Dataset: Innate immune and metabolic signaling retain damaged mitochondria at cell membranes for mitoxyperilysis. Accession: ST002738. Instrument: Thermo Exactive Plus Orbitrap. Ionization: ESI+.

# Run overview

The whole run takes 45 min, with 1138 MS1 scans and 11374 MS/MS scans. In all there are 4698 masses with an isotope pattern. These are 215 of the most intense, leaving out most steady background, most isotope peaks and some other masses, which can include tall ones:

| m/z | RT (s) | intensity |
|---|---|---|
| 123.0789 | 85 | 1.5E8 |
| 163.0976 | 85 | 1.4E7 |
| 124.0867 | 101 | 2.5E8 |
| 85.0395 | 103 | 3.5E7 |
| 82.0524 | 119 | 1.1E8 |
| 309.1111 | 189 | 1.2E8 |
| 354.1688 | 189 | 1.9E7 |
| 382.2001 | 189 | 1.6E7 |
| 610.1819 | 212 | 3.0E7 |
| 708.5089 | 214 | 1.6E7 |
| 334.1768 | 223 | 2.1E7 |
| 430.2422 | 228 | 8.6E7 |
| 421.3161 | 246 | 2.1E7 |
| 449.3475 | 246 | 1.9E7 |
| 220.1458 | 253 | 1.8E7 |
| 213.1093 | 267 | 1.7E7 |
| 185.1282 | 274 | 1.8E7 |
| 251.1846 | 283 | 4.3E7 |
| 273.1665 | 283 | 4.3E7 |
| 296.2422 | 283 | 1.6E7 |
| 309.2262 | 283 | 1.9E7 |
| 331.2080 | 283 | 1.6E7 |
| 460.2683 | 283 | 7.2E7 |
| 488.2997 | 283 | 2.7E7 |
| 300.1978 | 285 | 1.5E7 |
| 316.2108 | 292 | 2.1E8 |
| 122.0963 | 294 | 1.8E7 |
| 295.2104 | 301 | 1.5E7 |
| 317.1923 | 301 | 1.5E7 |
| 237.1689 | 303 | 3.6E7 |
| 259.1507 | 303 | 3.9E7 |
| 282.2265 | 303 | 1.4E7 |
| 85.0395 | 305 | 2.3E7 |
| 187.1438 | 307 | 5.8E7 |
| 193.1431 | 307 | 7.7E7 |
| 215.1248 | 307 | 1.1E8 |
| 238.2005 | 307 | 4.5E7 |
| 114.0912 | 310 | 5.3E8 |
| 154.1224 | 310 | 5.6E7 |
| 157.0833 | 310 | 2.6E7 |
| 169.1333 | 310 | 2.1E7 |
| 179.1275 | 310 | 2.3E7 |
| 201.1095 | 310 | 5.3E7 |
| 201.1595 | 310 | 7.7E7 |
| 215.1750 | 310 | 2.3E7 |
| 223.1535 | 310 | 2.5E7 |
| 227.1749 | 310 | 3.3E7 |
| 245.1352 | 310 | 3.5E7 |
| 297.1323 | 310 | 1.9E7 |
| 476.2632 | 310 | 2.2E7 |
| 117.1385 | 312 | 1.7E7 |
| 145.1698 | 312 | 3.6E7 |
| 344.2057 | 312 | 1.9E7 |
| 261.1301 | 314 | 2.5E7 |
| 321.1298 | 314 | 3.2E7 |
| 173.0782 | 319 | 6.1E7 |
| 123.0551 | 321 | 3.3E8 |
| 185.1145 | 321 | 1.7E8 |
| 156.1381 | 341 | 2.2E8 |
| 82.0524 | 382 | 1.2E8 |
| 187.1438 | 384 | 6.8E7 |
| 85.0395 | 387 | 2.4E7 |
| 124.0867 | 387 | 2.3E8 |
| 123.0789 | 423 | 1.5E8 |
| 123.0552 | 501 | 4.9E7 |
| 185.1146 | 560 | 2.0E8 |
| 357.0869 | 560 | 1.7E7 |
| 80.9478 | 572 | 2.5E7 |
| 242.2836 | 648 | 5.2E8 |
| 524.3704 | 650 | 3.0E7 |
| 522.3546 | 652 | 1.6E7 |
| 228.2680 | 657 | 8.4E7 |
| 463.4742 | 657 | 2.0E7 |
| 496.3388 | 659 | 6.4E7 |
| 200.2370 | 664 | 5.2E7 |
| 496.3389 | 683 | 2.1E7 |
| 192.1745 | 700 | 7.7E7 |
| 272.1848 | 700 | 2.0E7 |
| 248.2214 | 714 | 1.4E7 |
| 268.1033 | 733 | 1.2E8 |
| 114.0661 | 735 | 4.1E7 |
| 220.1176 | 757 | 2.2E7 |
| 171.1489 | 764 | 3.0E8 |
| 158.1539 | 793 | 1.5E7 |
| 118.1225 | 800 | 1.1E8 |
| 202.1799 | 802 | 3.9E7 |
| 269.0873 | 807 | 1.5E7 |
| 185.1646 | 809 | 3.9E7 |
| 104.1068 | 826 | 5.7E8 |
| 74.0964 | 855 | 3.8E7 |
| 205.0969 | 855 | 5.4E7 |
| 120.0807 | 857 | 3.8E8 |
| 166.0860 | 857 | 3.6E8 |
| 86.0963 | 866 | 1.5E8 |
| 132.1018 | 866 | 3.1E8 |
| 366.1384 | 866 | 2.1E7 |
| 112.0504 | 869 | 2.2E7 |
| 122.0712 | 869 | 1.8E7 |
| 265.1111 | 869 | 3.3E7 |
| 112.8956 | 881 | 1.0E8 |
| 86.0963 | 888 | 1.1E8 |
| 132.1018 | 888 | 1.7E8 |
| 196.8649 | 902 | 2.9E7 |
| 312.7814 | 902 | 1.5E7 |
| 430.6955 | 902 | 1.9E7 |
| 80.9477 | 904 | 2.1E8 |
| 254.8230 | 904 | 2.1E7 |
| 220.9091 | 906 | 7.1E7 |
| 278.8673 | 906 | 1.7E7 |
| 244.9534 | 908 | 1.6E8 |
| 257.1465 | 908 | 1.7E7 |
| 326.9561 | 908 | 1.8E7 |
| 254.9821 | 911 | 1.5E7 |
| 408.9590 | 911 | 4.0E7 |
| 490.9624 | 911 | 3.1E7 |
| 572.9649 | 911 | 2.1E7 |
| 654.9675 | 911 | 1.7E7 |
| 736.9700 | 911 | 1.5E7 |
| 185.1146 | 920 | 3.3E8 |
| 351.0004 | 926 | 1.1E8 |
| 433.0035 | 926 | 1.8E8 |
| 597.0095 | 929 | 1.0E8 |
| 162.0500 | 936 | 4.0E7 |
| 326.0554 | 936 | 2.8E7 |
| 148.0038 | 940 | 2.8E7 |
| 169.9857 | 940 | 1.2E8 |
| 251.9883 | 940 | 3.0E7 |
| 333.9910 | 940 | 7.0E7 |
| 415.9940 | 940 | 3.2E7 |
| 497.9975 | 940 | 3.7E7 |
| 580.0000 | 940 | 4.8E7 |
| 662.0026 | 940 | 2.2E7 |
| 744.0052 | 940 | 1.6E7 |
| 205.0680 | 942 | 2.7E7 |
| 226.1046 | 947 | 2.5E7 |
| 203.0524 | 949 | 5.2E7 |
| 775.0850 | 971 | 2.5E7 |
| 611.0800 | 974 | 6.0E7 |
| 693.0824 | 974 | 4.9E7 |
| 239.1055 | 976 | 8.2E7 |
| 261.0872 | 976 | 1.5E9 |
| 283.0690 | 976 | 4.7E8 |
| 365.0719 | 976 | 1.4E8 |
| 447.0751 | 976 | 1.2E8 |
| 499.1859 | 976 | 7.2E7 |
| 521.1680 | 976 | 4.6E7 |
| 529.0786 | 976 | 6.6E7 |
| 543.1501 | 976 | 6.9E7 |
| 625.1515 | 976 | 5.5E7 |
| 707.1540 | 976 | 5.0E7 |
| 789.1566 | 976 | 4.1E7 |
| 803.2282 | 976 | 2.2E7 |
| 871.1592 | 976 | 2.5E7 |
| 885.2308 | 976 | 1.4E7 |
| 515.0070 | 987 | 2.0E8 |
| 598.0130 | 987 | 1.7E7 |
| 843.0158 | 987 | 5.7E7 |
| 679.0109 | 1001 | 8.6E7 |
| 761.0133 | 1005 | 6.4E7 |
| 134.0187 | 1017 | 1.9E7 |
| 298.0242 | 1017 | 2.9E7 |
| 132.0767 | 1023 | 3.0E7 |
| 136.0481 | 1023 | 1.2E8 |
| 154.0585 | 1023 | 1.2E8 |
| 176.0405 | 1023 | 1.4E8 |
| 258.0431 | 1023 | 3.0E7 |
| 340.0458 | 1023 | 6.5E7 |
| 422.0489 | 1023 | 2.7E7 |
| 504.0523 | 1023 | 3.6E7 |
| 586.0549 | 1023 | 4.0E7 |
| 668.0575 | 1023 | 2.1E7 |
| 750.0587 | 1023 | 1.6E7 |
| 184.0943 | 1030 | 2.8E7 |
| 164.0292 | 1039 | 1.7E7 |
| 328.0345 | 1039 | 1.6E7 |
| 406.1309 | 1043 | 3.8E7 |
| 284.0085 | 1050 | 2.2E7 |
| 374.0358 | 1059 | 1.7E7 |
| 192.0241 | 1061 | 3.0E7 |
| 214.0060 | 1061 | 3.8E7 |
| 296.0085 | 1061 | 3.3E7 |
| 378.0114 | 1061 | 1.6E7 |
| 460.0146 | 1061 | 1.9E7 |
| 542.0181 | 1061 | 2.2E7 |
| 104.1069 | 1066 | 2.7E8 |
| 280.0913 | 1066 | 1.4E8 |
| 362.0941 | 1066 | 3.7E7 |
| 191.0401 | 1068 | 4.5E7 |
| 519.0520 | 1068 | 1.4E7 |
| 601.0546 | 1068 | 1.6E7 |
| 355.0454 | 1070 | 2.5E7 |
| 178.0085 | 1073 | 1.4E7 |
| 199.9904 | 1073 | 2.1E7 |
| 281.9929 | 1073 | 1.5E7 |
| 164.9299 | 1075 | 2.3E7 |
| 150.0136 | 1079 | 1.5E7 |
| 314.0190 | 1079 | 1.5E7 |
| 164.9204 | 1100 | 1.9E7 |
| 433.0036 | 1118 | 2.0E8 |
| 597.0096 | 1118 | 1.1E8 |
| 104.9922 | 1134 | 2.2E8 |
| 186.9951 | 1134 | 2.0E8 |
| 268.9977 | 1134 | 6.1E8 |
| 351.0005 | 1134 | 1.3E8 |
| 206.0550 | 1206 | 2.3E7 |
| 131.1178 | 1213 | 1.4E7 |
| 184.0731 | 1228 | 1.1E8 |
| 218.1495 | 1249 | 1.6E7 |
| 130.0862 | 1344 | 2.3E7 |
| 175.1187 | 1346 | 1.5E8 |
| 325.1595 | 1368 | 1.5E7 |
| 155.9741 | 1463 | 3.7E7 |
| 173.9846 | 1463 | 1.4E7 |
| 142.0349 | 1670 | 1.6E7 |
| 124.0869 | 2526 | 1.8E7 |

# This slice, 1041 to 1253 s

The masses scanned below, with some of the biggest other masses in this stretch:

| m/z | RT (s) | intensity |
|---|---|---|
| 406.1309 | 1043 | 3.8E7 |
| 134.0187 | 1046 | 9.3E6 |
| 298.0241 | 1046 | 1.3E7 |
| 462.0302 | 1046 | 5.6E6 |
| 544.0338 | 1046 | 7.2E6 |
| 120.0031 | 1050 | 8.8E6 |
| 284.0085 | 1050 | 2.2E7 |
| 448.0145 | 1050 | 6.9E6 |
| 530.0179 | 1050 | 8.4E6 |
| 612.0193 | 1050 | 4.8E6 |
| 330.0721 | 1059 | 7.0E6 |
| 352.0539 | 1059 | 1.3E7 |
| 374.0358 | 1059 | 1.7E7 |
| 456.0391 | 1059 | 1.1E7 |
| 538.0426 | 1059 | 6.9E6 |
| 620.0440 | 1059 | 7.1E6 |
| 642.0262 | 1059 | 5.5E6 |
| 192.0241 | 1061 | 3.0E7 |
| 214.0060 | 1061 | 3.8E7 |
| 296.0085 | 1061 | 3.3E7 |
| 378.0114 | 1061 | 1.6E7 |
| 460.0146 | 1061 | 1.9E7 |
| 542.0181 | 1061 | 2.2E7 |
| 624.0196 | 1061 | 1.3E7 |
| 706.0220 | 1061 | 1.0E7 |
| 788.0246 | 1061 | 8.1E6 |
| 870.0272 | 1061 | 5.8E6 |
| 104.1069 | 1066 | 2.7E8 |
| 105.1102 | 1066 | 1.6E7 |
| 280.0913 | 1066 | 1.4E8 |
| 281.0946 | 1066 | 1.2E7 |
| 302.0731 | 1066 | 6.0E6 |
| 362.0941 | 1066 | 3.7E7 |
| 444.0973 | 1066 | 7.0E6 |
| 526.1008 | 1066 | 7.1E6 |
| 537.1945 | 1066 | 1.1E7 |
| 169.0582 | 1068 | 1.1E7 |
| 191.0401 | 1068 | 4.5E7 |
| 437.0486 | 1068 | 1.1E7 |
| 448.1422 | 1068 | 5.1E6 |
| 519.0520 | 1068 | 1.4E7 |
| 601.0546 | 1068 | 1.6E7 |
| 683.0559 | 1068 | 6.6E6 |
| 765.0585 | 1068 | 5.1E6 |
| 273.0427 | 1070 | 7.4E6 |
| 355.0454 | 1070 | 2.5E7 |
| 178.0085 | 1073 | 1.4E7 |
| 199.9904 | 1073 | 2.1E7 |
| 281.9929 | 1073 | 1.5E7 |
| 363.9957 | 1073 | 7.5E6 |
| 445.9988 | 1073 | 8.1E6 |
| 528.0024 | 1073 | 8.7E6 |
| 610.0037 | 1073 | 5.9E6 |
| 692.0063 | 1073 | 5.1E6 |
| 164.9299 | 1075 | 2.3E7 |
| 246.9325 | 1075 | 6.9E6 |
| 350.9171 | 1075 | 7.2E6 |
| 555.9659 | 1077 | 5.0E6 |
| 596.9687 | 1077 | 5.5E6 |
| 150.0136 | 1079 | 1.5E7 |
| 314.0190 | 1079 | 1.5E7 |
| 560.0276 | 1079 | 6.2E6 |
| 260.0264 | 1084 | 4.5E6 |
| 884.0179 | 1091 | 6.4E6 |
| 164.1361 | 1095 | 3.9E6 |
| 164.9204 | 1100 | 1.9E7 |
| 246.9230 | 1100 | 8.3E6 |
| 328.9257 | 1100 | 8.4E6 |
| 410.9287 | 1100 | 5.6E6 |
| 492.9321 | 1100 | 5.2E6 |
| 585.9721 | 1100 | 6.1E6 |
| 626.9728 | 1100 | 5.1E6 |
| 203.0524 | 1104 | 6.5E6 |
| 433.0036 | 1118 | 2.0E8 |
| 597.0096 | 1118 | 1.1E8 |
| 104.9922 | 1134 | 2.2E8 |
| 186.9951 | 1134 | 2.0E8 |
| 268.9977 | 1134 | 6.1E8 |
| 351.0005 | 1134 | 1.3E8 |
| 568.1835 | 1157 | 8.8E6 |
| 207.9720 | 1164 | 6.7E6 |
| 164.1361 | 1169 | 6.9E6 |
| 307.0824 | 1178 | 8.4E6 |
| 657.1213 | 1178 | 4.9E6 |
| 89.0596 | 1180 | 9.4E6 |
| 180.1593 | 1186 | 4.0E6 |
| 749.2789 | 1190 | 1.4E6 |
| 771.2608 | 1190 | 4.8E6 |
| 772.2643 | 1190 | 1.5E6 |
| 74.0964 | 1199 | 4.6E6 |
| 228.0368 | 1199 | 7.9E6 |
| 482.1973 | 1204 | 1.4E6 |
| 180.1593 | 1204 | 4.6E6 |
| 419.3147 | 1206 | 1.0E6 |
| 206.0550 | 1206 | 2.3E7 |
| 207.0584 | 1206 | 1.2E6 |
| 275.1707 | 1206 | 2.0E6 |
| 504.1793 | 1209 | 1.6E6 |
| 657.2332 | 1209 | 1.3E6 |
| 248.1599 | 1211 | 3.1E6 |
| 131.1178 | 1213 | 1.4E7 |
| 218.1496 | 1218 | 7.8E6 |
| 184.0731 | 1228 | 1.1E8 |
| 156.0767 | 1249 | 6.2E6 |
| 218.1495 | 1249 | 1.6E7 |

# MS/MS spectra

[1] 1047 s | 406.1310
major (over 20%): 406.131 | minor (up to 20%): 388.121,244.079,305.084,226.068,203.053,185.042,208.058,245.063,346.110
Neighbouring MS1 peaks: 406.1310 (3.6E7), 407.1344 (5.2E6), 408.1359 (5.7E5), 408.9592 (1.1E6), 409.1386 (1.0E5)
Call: Gal.beta.1-4GlcNAc, C14H25NO11, [M+Na]+, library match (level 2). SMILES C1(O)C(CO)OC(OC2C(CO)OC(O)C(NC(C)=O)C2O)C(O)C1O A positional isomer or stereoisomer could give the same spectrum.
Peak assignments: 406.131 precursor | 388.121 C14H23NNaO10+ (H2O lost) | 346.110 C12H21NNaO9+ (C2H4O2 lost) | 305.084 C10H18NaO9+ | 245.063 C8H14NaO7+ | 244.079 C8H15NNaO6+ | 226.068 C8H13NNaO5+ | 208.058 C8H11NNaO4+ | 203.053 C6H12NaO6+ | 185.042 C6H10NaO5+

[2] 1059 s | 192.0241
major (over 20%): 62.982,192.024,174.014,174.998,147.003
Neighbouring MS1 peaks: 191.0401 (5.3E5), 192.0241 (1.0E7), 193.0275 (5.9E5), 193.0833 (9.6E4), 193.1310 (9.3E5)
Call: Neutral losses: NH3 to 174.998, H2O to 174.014, CH3NO to 147.003, C5H7NO3 to 62.982.

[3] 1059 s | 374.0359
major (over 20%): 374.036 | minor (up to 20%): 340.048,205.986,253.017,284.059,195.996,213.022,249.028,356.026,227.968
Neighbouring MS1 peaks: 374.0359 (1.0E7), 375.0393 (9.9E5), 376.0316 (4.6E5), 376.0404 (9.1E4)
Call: Neutral losses: H2O to 356.026, H2S to 340.048.

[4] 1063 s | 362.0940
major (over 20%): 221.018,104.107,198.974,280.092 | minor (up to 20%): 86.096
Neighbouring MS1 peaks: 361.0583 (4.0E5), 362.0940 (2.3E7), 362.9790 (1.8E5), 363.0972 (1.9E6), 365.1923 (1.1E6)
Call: Small ions: 104.107 C5H14NO+, 86.096 C5H12N+. Commonly read as 104.107 (choline), though other structures fit.

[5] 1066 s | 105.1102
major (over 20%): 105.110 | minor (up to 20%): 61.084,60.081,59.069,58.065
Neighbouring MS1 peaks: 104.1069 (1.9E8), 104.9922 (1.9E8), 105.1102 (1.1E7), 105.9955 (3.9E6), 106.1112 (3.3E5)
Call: Ion formula C5H14NO+; adduct and structure open. What was isolated is the M+1 isotope of that ion. The spectrum may be mixed.

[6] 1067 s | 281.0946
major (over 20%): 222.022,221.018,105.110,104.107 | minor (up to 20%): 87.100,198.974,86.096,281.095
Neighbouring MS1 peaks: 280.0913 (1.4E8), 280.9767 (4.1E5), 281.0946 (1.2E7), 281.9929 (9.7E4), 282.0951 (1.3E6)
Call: Ion formula C8H20NNaO6P+; adduct and structure open. What was isolated is the M+1 isotope of that ion.

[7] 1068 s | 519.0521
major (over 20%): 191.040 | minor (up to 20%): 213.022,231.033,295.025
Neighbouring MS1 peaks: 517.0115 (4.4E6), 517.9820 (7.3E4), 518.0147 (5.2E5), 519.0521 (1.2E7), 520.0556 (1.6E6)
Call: Tentative formulas, best first: C11H24N2O17PS+ 0.39.

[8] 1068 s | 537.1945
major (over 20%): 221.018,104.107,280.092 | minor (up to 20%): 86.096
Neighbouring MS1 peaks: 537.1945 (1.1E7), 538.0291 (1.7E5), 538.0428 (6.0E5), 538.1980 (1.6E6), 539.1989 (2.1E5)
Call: Ion formula C16H40N2NaO12P2+; adduct and structure open.
Peak assignments: 280.092 C8H20NNaO6P+ | 104.107 C5H14NO+ | 86.096 C5H12N+

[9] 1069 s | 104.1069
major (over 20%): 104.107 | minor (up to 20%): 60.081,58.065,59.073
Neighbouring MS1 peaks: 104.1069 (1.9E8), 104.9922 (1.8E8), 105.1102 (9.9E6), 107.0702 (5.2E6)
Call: Ion formula C5H14NO+; adduct and structure open. Possibly formed in the source.
Peak assignments: 104.107 precursor | 60.081 C3H10N+ (C2H4O lost) | 58.065 C3H8N+ (C2H6O lost)

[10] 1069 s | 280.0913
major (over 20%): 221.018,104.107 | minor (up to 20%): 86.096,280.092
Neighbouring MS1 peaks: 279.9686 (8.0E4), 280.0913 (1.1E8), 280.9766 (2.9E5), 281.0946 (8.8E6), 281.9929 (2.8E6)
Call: Glycero-3-phosphocholine, C[N+](C)(C)CCOP(=O)([O-])OCC(O)CO; C8H20NO6P, [M+Na]+. No standard was run. Class: Glycerophospholipids.
Possible structures for C8H20NO6P [M+Na]+ (probability): Glycero-3-phosphocholine, C[N+](C)(C)CCOP(=O)([O-])OCC(O)CO (0.98) | none of these (0.02)
Peak assignments: 280.092 precursor | 221.018 C5H11NaO6P+ (C3H9N lost) | 104.107 C5H14NO+ choline | 86.096 C5H12N+

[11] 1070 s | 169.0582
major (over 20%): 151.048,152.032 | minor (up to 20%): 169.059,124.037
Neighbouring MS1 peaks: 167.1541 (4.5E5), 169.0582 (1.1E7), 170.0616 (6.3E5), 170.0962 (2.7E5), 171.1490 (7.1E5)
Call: Glutamine, NC(=O)CCC(N)C(=O)O; C5H10N2O3, [M+Na]+. No standard was run. Class: Carboxylic acids and derivatives.
Possible structures for C5H10N2O3 [M+Na]+ (probability): Glutamine, NC(=O)CCC(N)C(=O)O (0.94) | none of these (0.06)
Peak assignments: 169.059 precursor | 152.032 C5H7NNaO3+ (NH3 lost) | 151.048 C5H8N2NaO2+ (H2O lost) | 124.037 C4H7NNaO2+ (CH3NO lost)

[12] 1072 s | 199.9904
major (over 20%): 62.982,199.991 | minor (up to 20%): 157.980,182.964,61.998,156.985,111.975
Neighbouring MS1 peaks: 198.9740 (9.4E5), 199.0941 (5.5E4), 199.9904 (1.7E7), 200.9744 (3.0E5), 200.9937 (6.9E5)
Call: Likely inorganic or metal-containing ion.

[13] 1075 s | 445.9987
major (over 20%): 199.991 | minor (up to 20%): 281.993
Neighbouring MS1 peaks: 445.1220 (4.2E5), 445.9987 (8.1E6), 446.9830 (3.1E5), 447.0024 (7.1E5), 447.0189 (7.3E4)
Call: Reads as salt cluster ion (C10H12NO8F3Na5+).

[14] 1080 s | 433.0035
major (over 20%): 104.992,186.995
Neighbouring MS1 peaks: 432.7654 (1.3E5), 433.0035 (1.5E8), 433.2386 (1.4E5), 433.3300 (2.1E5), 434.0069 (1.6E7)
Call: Reads as salt cluster ion (C10H15O10Na6+).

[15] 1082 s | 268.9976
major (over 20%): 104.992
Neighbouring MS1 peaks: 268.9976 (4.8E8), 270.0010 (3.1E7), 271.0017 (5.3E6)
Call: Reads as salt cluster ion (C6H9O6Na4+).

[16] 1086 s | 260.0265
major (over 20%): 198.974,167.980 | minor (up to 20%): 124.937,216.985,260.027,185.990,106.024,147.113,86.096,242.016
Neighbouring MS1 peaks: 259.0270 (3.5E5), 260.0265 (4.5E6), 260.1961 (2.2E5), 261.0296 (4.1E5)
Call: Likely inorganic or metal-containing ion.

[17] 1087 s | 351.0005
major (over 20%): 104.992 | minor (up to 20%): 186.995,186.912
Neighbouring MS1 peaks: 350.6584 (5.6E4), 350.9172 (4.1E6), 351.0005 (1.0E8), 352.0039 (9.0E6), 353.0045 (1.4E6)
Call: Reads as salt cluster ion (C8H12O8Na5+).

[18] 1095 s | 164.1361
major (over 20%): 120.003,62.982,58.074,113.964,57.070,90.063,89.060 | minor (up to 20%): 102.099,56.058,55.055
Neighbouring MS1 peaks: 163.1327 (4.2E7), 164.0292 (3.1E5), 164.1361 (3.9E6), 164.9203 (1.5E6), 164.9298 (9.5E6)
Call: No confident match or formula.

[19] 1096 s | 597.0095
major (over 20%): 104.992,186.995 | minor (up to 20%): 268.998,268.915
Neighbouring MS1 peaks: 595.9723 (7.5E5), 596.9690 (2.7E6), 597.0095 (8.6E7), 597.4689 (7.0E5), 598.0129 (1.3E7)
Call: Reads as salt cluster ion (C14H21O14Na8+).

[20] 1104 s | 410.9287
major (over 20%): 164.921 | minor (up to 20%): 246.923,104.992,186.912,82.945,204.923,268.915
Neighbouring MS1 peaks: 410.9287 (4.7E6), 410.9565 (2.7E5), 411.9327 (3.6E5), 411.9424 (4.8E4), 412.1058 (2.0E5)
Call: Likely inorganic or metal-containing ion.

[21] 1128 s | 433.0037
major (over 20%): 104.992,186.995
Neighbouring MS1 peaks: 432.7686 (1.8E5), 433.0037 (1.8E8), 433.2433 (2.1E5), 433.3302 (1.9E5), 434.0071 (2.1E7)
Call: Reads as salt cluster ion (C10H15O10Na6+).

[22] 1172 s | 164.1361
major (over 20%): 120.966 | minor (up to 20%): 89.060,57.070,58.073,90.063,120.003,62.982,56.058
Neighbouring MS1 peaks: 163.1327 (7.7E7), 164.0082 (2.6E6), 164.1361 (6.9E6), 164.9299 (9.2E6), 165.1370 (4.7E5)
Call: Unknown.

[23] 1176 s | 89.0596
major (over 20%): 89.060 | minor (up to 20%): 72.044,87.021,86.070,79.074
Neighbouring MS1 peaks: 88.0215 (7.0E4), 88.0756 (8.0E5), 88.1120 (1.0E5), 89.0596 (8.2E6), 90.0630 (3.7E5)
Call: Ion formula probably C4H9O2+.

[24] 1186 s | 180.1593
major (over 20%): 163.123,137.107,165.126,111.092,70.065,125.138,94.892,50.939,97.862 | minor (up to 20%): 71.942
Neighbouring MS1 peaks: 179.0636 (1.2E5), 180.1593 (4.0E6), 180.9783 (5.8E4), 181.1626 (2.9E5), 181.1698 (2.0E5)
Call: Unassigned.

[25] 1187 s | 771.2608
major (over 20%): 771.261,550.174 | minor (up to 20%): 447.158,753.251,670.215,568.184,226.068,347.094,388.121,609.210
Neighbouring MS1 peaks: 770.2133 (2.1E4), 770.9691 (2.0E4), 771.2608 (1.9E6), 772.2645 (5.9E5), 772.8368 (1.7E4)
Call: Likely formula C28H48N2O21 ([M+Na]+, ion C28H48N2NaO21+). Class: Organooxygen compounds.
Possible structures for C28H48N2O21 [M+Na]+ (probability): alpha-Galp-(1->3)-Galp-(1->4)-GlcpNAc-(1->6)-GalpNAc, CC(=O)NC1C(O)OC(COC2OC(CO)C(OC3OC(CO)C(O)C(OC4OC(CO)C(O)C(O)C4O)C3O)C(O)C2NC(C)=O)C(O)C1O (0.21) | alpha-Manp-(1->3)-Manp-(1->4)-GlcpNAc-(1->4)-GlcpNAc, CC(=O)NC1C(O)OC(CO)C(OC2OC(CO)C(OC3OC(CO)C(O)C(OC4OC(CO)C(O)C(O)C4O)C3O)C(O)C2NC(C)=O)C1O (0.18) | CC(=O)NC1C(O)OC(COC2OC(CO)C(OC3OC(CO)C(OC4OC(CO)C(O)C(O)C4O)C(O)C3O)C(O)C2NC(C)=O)C(O)C1O (0.11) | Glycan Man2a, CC(=O)NC1C(O)OC(CO)C(OC2OC(CO)C(OC3OC(COC4OC(CO)C(O)C(O)C4O)C(O)C(O)C3O)C(O)C2NC(C)=O)C1O (0.11) | CC(=O)NC1C(O)OC(CO)C(OC2OC(CO)C(OC3OC(CO)C(OC4OC(CO)C(O)C(O)C4O)C(O)C3O)C(O)C2NC(C)=O)C1O (0.07) | none of these (0.32)
Peak assignments: 771.261 precursor | 753.251 C28H46N2NaO20+ (H2O lost) | 670.215 C24H41NNaO19+ | 568.184 C20H35NNaO16+ | 550.174 C20H33NNaO15+ | 447.158 C16H28N2NaO11+ | 226.068 C8H13NNaO5+

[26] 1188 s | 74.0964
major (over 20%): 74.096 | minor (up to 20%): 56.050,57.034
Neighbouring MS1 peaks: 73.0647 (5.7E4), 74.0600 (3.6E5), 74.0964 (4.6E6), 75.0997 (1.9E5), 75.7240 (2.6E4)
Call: Ion formula C4H12N+; adduct and structure open.

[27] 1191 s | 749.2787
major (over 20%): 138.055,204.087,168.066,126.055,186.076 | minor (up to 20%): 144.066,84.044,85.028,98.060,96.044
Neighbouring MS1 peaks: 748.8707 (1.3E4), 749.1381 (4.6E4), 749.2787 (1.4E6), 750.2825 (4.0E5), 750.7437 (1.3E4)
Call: Elutes with scan 25, and the two masses fit one molecule, C28H48N2O21, as [M+Na]+ there and [M+H]+ here. Tentatively CC(=O)NC1C(OC2C(CO)OC(OC3C(O)C(CO)OC(O)C3NC(C)=O)C(O)C2O)OC(CO)C(OC2OC(CO)C(O)C(O)C2O)C1O or a related isomer (C28H48N2O21, [M+H]+).
Peak assignments: 204.087 C8H14NO5+ | 186.076 C8H12NO4+ | 168.066 C8H10NO3+ | 144.066 C6H10NO3+ | 138.055 C7H8NO2+ | 126.055 C6H8NO2+ | 84.044 C4H6NO+

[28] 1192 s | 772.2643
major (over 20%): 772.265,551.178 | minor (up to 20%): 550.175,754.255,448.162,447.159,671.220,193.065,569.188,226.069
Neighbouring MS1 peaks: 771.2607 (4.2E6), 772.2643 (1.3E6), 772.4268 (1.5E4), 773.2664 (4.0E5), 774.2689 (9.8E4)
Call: Tentatively alpha-Galp-(1->3)-Galp-(1->4)-GlcpNAc-(1->3)-GalpNAc, CC(=O)NC1C(OC2C(O)C(CO)OC(O)C2NC(C)=O)OC(CO)C(OC2OC(CO)C(O)C(OC3OC(CO)C(O)C(O)C3O)C2O)C1O or a related isomer (C28H48N2O21, [M+Na]+). What was isolated is the M+1 isotope of that ion.

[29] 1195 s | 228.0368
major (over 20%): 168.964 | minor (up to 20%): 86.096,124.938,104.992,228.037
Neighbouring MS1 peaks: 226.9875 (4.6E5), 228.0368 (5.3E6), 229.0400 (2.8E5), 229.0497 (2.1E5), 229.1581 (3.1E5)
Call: Likely inorganic or metal-containing ion.

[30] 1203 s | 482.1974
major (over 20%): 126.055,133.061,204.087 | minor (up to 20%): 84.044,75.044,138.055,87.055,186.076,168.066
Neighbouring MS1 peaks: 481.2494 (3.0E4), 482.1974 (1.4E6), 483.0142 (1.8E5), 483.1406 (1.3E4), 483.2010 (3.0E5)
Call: Ion formula C18H32N3O12+; adduct and structure open.
Peak assignments: 204.087 C8H14NO5+ | 186.076 C8H12NO4+ | 168.066 C8H10NO3+ | 138.055 C7H8NO2+ | 133.061 C4H9N2O3+ | 126.055 C6H8NO2+ | 87.055 C3H7N2O+ | 84.044 C4H6NO+ | 75.044 C3H7O2+

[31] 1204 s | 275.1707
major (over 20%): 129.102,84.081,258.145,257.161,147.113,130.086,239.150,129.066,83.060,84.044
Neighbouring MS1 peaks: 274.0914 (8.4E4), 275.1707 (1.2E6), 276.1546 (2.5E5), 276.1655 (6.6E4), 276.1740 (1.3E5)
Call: Tentatively Gln-Lys, NCCCCC(NC(=O)C(N)CCC(N)=O)C(=O)O or a related isomer (C11H22N4O4, [M+H]+).
Peak assignments: 258.145 C11H20N3O4+ (NH3 lost) | 257.161 C11H21N4O3+ (H2O lost) | 239.150 C11H19N4O2+ (2 H2O lost) | 147.113 C6H15N2O2+ | 130.086 C6H12NO2+ | 129.102 C6H13N2O+ | 129.066 C5H9N2O2+ | 84.081 C5H10N+ | 84.044 C4H6NO+ | 83.060 C4H7N2+

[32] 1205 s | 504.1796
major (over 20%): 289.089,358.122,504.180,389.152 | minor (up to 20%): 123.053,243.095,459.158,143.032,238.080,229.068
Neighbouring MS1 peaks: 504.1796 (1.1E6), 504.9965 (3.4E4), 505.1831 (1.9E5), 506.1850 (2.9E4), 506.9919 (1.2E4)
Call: Likely formula C18H31N3O12 ([M+Na]+, ion C18H31N3NaO12+).
Possible structures for C18H31N3O12 [M+Na]+ (probability): CC(=O)NC1C(NC(=O)CC(N)C(=O)O)OC(COC2OC(C)C(O)C(O)C2O)C(O)C1O (0.49) | none of these (0.51)
Peak assignments: 504.180 precursor | 459.158 C17H28N2NaO11+ (CH3NO lost) | 389.152 C14H26N2NaO9+ | 358.122 C12H21N3NaO8+ | 289.089 C10H18NaO8+ | 243.095 C8H16N2NaO5+ | 238.080 C8H13N3NaO4+ | 229.068 C8H14NaO6+ | 143.032 C4H8NaO4+ | 123.053 C4H8N2NaO+

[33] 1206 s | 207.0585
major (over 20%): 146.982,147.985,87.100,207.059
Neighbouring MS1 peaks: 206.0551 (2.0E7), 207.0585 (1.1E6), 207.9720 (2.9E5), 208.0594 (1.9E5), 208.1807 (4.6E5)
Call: [M+Na]+ of C5H14NO4P, probably Phosphocholine, C[N+](C)(C)CCOP(=O)([O-])O. What was isolated is the M+1 isotope of that ion.

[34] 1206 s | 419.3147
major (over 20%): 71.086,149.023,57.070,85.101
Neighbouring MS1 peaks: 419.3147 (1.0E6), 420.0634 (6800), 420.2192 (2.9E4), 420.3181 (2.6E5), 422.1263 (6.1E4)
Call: Formula C26H42O4 ([M+H]+), rings plus double bonds: 6. No structure assigned.
Peak assignments: 149.023 C8H5O3+ | 85.101 C6H13+ | 71.086 C5H11+ | 57.070 C4H9+

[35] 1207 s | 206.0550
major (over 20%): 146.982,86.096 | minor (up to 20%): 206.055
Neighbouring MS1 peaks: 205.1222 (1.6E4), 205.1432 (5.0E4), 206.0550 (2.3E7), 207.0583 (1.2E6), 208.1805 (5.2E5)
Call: [M+Na]+ of C5H14NO4P, probably Phosphocholine, C[N+](C)(C)CCOP(=O)([O-])O. Class: Organic phosphoric acids and derivatives.
Possible structures for C5H14NO4P [M+Na]+ (probability): Phosphocholine, C[N+](C)(C)CCOP(=O)([O-])O (0.90) | none of these (0.10)
Peak assignments: 206.055 precursor | 146.982 C2H5NaO4P+ (C3H9N lost) | 86.096 C5H12N+

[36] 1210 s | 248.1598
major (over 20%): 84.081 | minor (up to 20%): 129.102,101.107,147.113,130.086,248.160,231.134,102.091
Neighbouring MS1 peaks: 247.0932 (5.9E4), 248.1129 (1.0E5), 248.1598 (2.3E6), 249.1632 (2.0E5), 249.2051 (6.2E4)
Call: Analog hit: Lysyl-serine | NCCCCC(N)C(=O)NC(CO)C(=O)O | [M+H]+ | delta +14.0157 | +CH2. That gives C10H21N3O4 ([M+H]+). Most simply one more CH2 (methylated form or homolog), position undetermined.
Peak assignments: 248.160 precursor | 231.134 C10H19N2O4+ (NH3 lost) | 147.113 C6H15N2O2+ | 130.086 C6H12NO2+ | 129.102 C6H13N2O+ | 102.091 C5H12NO+ | 101.107 C5H13N2+ | 84.081 C5H10N+

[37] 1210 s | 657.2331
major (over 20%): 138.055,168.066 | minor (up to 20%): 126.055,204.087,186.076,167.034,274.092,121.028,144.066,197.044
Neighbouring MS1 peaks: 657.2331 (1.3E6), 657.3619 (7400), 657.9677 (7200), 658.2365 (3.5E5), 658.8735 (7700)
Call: Likely formula C25H42N2O19 ([M+H-H2O]+, ion C25H41N2O18+).
Possible structures for C25H42N2O19 [M+H-H2O]+ (probability): Adgggg, CC(=O)NC1C(O)CC(OC2C(O)C(CO)OC(OC3C(O)C(CO)OC(O)C3NC(C)=O)C2O)(C(=O)O)OC1C(O)C(O)CO (0.10) | beta-Galp-(1->3)-[beta-Neup5Ac-(2->6)]-GalpNAc, CC(=O)NC1C(O)CC(OCC2OC(O)C(NC(C)=O)C(OC3OC(CO)C(O)C(O)C3O)C2O)(C(=O)O)OC1C(O)C(O)CO (0.09) | 3'-SLN, CC(=O)NC1C(O)OC(CO)C(OC2OC(CO)C(O)C(OC3(C(=O)O)CC(O)C(NC(C)=O)C(C(O)C(O)CO)O3)C2O)C1O (0.08) | CC(=O)NC1C(O)OC(COC2(C(=O)O)CC(O)C(NC(C)=O)C(C(O)C(O)CO)O2)C(OC2OC(CO)C(O)C(O)C2O)C1O (0.07) | none of these (0.66)
Peak assignments: 274.092 C11H16NO7+ | 204.087 C8H14NO5+ | 197.044 C9H9O5+ | 186.076 C8H12NO4+ | 168.066 C8H10NO3+ | 167.034 C8H7O4+ | 144.066 C6H10NO3+ | 138.055 C7H8NO2+ | 126.055 C6H8NO2+ | 121.028 C7H5O2+

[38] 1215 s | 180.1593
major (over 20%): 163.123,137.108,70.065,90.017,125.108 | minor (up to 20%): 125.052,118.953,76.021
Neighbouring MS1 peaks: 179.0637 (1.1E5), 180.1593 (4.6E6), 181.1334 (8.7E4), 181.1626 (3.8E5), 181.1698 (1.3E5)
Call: Unassigned.

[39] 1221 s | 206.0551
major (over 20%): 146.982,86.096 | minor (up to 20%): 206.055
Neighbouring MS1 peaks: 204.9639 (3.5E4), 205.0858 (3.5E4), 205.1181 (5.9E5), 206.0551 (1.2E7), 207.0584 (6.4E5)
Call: [M+Na]+ of C5H14NO4P, probably Phosphocholine, C[N+](C)(C)CCOP(=O)([O-])O.
Possible structures for C5H14NO4P [M+Na]+ (probability): Phosphocholine, C[N+](C)(C)CCOP(=O)([O-])O (0.90) | none of these (0.10)
Peak assignments: 206.055 precursor | 146.982 C2H5NaO4P+ (C3H9N lost) | 86.096 C5H12N+

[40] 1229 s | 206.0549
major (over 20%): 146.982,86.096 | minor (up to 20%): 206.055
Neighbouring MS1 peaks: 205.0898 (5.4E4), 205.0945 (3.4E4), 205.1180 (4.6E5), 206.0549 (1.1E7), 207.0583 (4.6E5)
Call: [M+Na]+ of C5H14NO4P, probably Phosphocholine, C[N+](C)(C)CCOP(=O)([O-])O. Class: Organic phosphoric acids and derivatives.
Possible structures for C5H14NO4P [M+Na]+ (probability): Phosphocholine, C[N+](C)(C)CCOP(=O)([O-])O (0.89) | none of these (0.11)
Peak assignments: 206.055 precursor | 146.982 C2H5NaO4P+ (C3H9N lost) | 86.096 C5H12N+

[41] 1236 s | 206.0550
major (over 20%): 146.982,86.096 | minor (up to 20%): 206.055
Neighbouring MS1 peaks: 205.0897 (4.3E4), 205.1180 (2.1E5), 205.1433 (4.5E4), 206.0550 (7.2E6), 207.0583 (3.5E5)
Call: [M+Na]+ of C5H14NO4P, probably Phosphocholine, C[N+](C)(C)CCOP(=O)([O-])O.
Possible structures for C5H14NO4P [M+Na]+ (probability): Phosphocholine, C[N+](C)(C)CCOP(=O)([O-])O (0.89) | none of these (0.11)
Peak assignments: 206.055 precursor | 146.982 C2H5NaO4P+ (C3H9N lost) | 86.096 C5H12N+

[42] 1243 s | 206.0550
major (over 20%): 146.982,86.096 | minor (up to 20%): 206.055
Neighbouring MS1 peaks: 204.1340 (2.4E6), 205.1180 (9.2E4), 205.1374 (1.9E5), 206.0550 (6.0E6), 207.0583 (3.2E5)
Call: [M+Na]+ of C5H14NO4P, probably Phosphocholine, C[N+](C)(C)CCOP(=O)([O-])O.
Possible structures for C5H14NO4P [M+Na]+ (probability): Phosphocholine, C[N+](C)(C)CCOP(=O)([O-])O (0.89) | none of these (0.11)
Peak assignments: 206.055 precursor | 146.982 C2H5NaO4P+ (C3H9N lost) | 86.096 C5H12N+

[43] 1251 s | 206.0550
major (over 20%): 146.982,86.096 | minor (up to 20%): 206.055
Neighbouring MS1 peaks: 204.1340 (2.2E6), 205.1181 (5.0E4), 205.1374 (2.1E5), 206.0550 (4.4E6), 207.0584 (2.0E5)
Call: [M+Na]+ of C5H14NO4P, probably Phosphocholine, C[N+](C)(C)CCOP(=O)([O-])O. Class: Organic phosphoric acids and derivatives.
Possible structures for C5H14NO4P [M+Na]+ (probability): Phosphocholine, C[N+](C)(C)CCOP(=O)([O-])O (0.89) | none of these (0.11)
Peak assignments: 206.055 precursor | 146.982 C2H5NaO4P+ (C3H9N lost) | 86.096 C5H12N+

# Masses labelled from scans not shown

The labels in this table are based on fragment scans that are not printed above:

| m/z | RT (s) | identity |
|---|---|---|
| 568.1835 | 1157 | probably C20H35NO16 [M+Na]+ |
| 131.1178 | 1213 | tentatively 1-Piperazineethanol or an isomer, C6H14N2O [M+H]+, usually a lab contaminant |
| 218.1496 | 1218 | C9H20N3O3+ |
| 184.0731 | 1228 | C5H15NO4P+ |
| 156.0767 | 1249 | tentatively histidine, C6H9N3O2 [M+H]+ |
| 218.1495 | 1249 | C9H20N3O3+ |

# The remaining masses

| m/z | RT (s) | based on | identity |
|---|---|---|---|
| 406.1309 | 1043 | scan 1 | putatively Gal.beta.1-4GlcNAc or an isomer, C14H25NO11 [M+Na]+ |
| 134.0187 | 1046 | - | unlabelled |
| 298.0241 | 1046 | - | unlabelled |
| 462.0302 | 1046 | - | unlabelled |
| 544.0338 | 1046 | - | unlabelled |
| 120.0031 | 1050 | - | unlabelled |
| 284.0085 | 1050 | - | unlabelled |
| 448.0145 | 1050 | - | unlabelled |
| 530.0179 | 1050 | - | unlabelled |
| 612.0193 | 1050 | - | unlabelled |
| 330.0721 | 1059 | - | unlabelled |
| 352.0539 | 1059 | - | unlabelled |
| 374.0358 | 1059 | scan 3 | unlabelled |
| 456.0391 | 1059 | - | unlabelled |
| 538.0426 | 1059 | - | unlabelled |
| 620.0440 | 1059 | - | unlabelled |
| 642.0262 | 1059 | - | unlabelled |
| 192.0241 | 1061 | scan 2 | unlabelled |
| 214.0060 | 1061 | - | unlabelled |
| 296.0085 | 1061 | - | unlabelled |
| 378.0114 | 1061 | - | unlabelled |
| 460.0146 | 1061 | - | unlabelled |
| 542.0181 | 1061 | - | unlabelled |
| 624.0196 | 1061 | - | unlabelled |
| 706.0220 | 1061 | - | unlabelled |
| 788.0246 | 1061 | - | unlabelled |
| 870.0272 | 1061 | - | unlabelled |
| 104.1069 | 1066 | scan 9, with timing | C5H14NO+, probably an in-source fragment of the molecule that gives 280.0913 (Glycero-3-phosphocholine) |
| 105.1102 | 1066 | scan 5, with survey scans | probably an isotope peak of 104.1069 |
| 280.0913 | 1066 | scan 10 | Glycero-3-phosphocholine, C8H20NO6P [M+Na]+ |
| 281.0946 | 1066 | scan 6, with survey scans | probably an isotope peak of 280.0913 |
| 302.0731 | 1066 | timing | probably [M+2Na-H]+ of the molecule that gives 280.0913 (Glycero-3-phosphocholine) |
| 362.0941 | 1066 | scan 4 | unlabelled |
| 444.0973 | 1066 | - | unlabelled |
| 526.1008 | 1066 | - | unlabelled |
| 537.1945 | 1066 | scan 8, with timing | probably [2M+Na]+ of the molecule that gives 280.0913 (Glycero-3-phosphocholine) |
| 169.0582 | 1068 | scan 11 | Glutamine, C5H10N2O3 [M+Na]+ |
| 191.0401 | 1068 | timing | probably [M+2Na-H]+ of the molecule that gives 169.0582 (Glutamine) |
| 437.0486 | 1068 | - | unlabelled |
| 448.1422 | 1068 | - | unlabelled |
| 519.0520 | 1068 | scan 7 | unlabelled |
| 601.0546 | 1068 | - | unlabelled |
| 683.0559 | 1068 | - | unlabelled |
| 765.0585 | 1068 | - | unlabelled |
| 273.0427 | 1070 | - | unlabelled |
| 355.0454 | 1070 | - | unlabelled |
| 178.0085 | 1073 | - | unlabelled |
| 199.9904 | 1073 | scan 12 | probably an inorganic or metal-containing ion |
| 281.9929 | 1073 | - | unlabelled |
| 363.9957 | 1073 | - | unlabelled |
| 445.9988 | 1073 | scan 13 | probably a salt cluster ion |
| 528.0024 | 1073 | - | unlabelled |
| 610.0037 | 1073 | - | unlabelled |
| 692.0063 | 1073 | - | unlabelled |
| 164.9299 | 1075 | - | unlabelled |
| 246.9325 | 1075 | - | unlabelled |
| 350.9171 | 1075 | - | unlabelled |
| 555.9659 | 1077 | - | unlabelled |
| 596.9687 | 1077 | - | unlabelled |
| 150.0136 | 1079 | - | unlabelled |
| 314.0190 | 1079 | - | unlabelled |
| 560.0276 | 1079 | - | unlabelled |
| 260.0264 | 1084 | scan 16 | probably an inorganic or metal-containing ion |
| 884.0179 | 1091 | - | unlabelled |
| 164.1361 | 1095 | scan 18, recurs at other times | unlabelled (perhaps background, or a peak's tail) |
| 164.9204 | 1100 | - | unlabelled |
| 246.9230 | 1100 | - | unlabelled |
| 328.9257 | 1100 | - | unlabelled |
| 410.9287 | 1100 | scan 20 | probably an inorganic or metal-containing ion |
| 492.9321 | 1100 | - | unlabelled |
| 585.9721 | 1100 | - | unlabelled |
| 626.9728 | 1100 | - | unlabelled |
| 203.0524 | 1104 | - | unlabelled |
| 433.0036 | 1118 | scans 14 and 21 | probably a salt cluster ion |
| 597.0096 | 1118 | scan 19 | probably a salt cluster ion |
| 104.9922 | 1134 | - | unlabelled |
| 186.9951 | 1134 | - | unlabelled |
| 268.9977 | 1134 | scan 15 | probably a salt cluster ion |
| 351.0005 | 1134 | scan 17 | probably a salt cluster ion |
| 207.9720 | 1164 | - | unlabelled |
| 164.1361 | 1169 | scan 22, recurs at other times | unlabelled (perhaps background, or a peak's tail) |
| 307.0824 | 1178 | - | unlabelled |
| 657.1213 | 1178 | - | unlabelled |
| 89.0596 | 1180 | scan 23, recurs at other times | tentatively C4H9O2+ (perhaps background, or a peak's tail) |
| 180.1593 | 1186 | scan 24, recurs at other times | unlabelled (perhaps background, or a peak's tail) |
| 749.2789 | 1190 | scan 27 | tentatively CC(=O)NC1C(OC2C(CO)OC(OC3C(O)C(CO)OC(O)C3NC(C)=O)C(O)C2O)OC(CO)C(OC2OC(CO)C(O)C(O)C2O)C1O or an isomer, C28H48N2O21 [M+H]+ |
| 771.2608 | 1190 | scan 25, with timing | probably [M+Na]+ of the molecule that gives 749.2789 (C28H48N2O21) |
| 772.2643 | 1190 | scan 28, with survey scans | probably an isotope peak of 771.2608 |
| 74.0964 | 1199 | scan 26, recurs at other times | probably C4H12N+ (perhaps background, or a peak's tail) |
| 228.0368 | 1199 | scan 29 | probably an inorganic or metal-containing ion |
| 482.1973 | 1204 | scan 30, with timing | probably [M+H]+ of the molecule that gives 504.1793 (C18H31N3O12) |
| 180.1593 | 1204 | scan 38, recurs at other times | unlabelled (perhaps background, or a peak's tail) |
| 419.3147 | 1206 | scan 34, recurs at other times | probably C26H42O4 [M+H]+ (perhaps background, or a peak's tail) |
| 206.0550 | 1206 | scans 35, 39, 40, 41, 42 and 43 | likely Phosphocholine, C5H14NO4P [M+Na]+ |
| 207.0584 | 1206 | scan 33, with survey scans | probably an isotope peak of 206.0550 |
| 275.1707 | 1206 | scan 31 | tentatively Gln-Lys or an isomer, C11H22N4O4 [M+H]+ |
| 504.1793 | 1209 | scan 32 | probably C18H31N3O12 [M+Na]+ |
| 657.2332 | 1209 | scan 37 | probably C25H42N2O19 [M+H-H2O]+ |
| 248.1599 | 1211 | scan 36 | probably C10H21N3O4 [M+H]+ |

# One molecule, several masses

- At 1066 s, 4 masses probably come from one molecule, Glycero-3-phosphocholine (C8H20NO6P): 280.0913 [M+Na]+, 302.0731 [M+2Na-H]+, 537.1945 [2M+Na]+ and 104.1069 fragment.
- At 1068 s, 2 masses probably come from one molecule, Glutamine (C5H10N2O3): 169.0582 [M+Na]+ and 191.0401 [M+2Na-H]+.
- At 1190 s, 2 masses probably come from one molecule, tentatively CC(=O)NC1C(OC2C(CO)OC(OC3C(O)C(CO)OC(O)C3NC(C)=O)C(O)C2O)OC(CO)C(OC2OC(CO)C(O)C(O)C2O)C1O or an isomer (C28H48N2O21): 749.2789 [M+H]+ and 771.2608 [M+Na]+.
- At 1209 s, 2 masses probably come from one molecule, C18H31N3O12: 504.1793 [M+Na]+ and 482.1973 [M+H]+.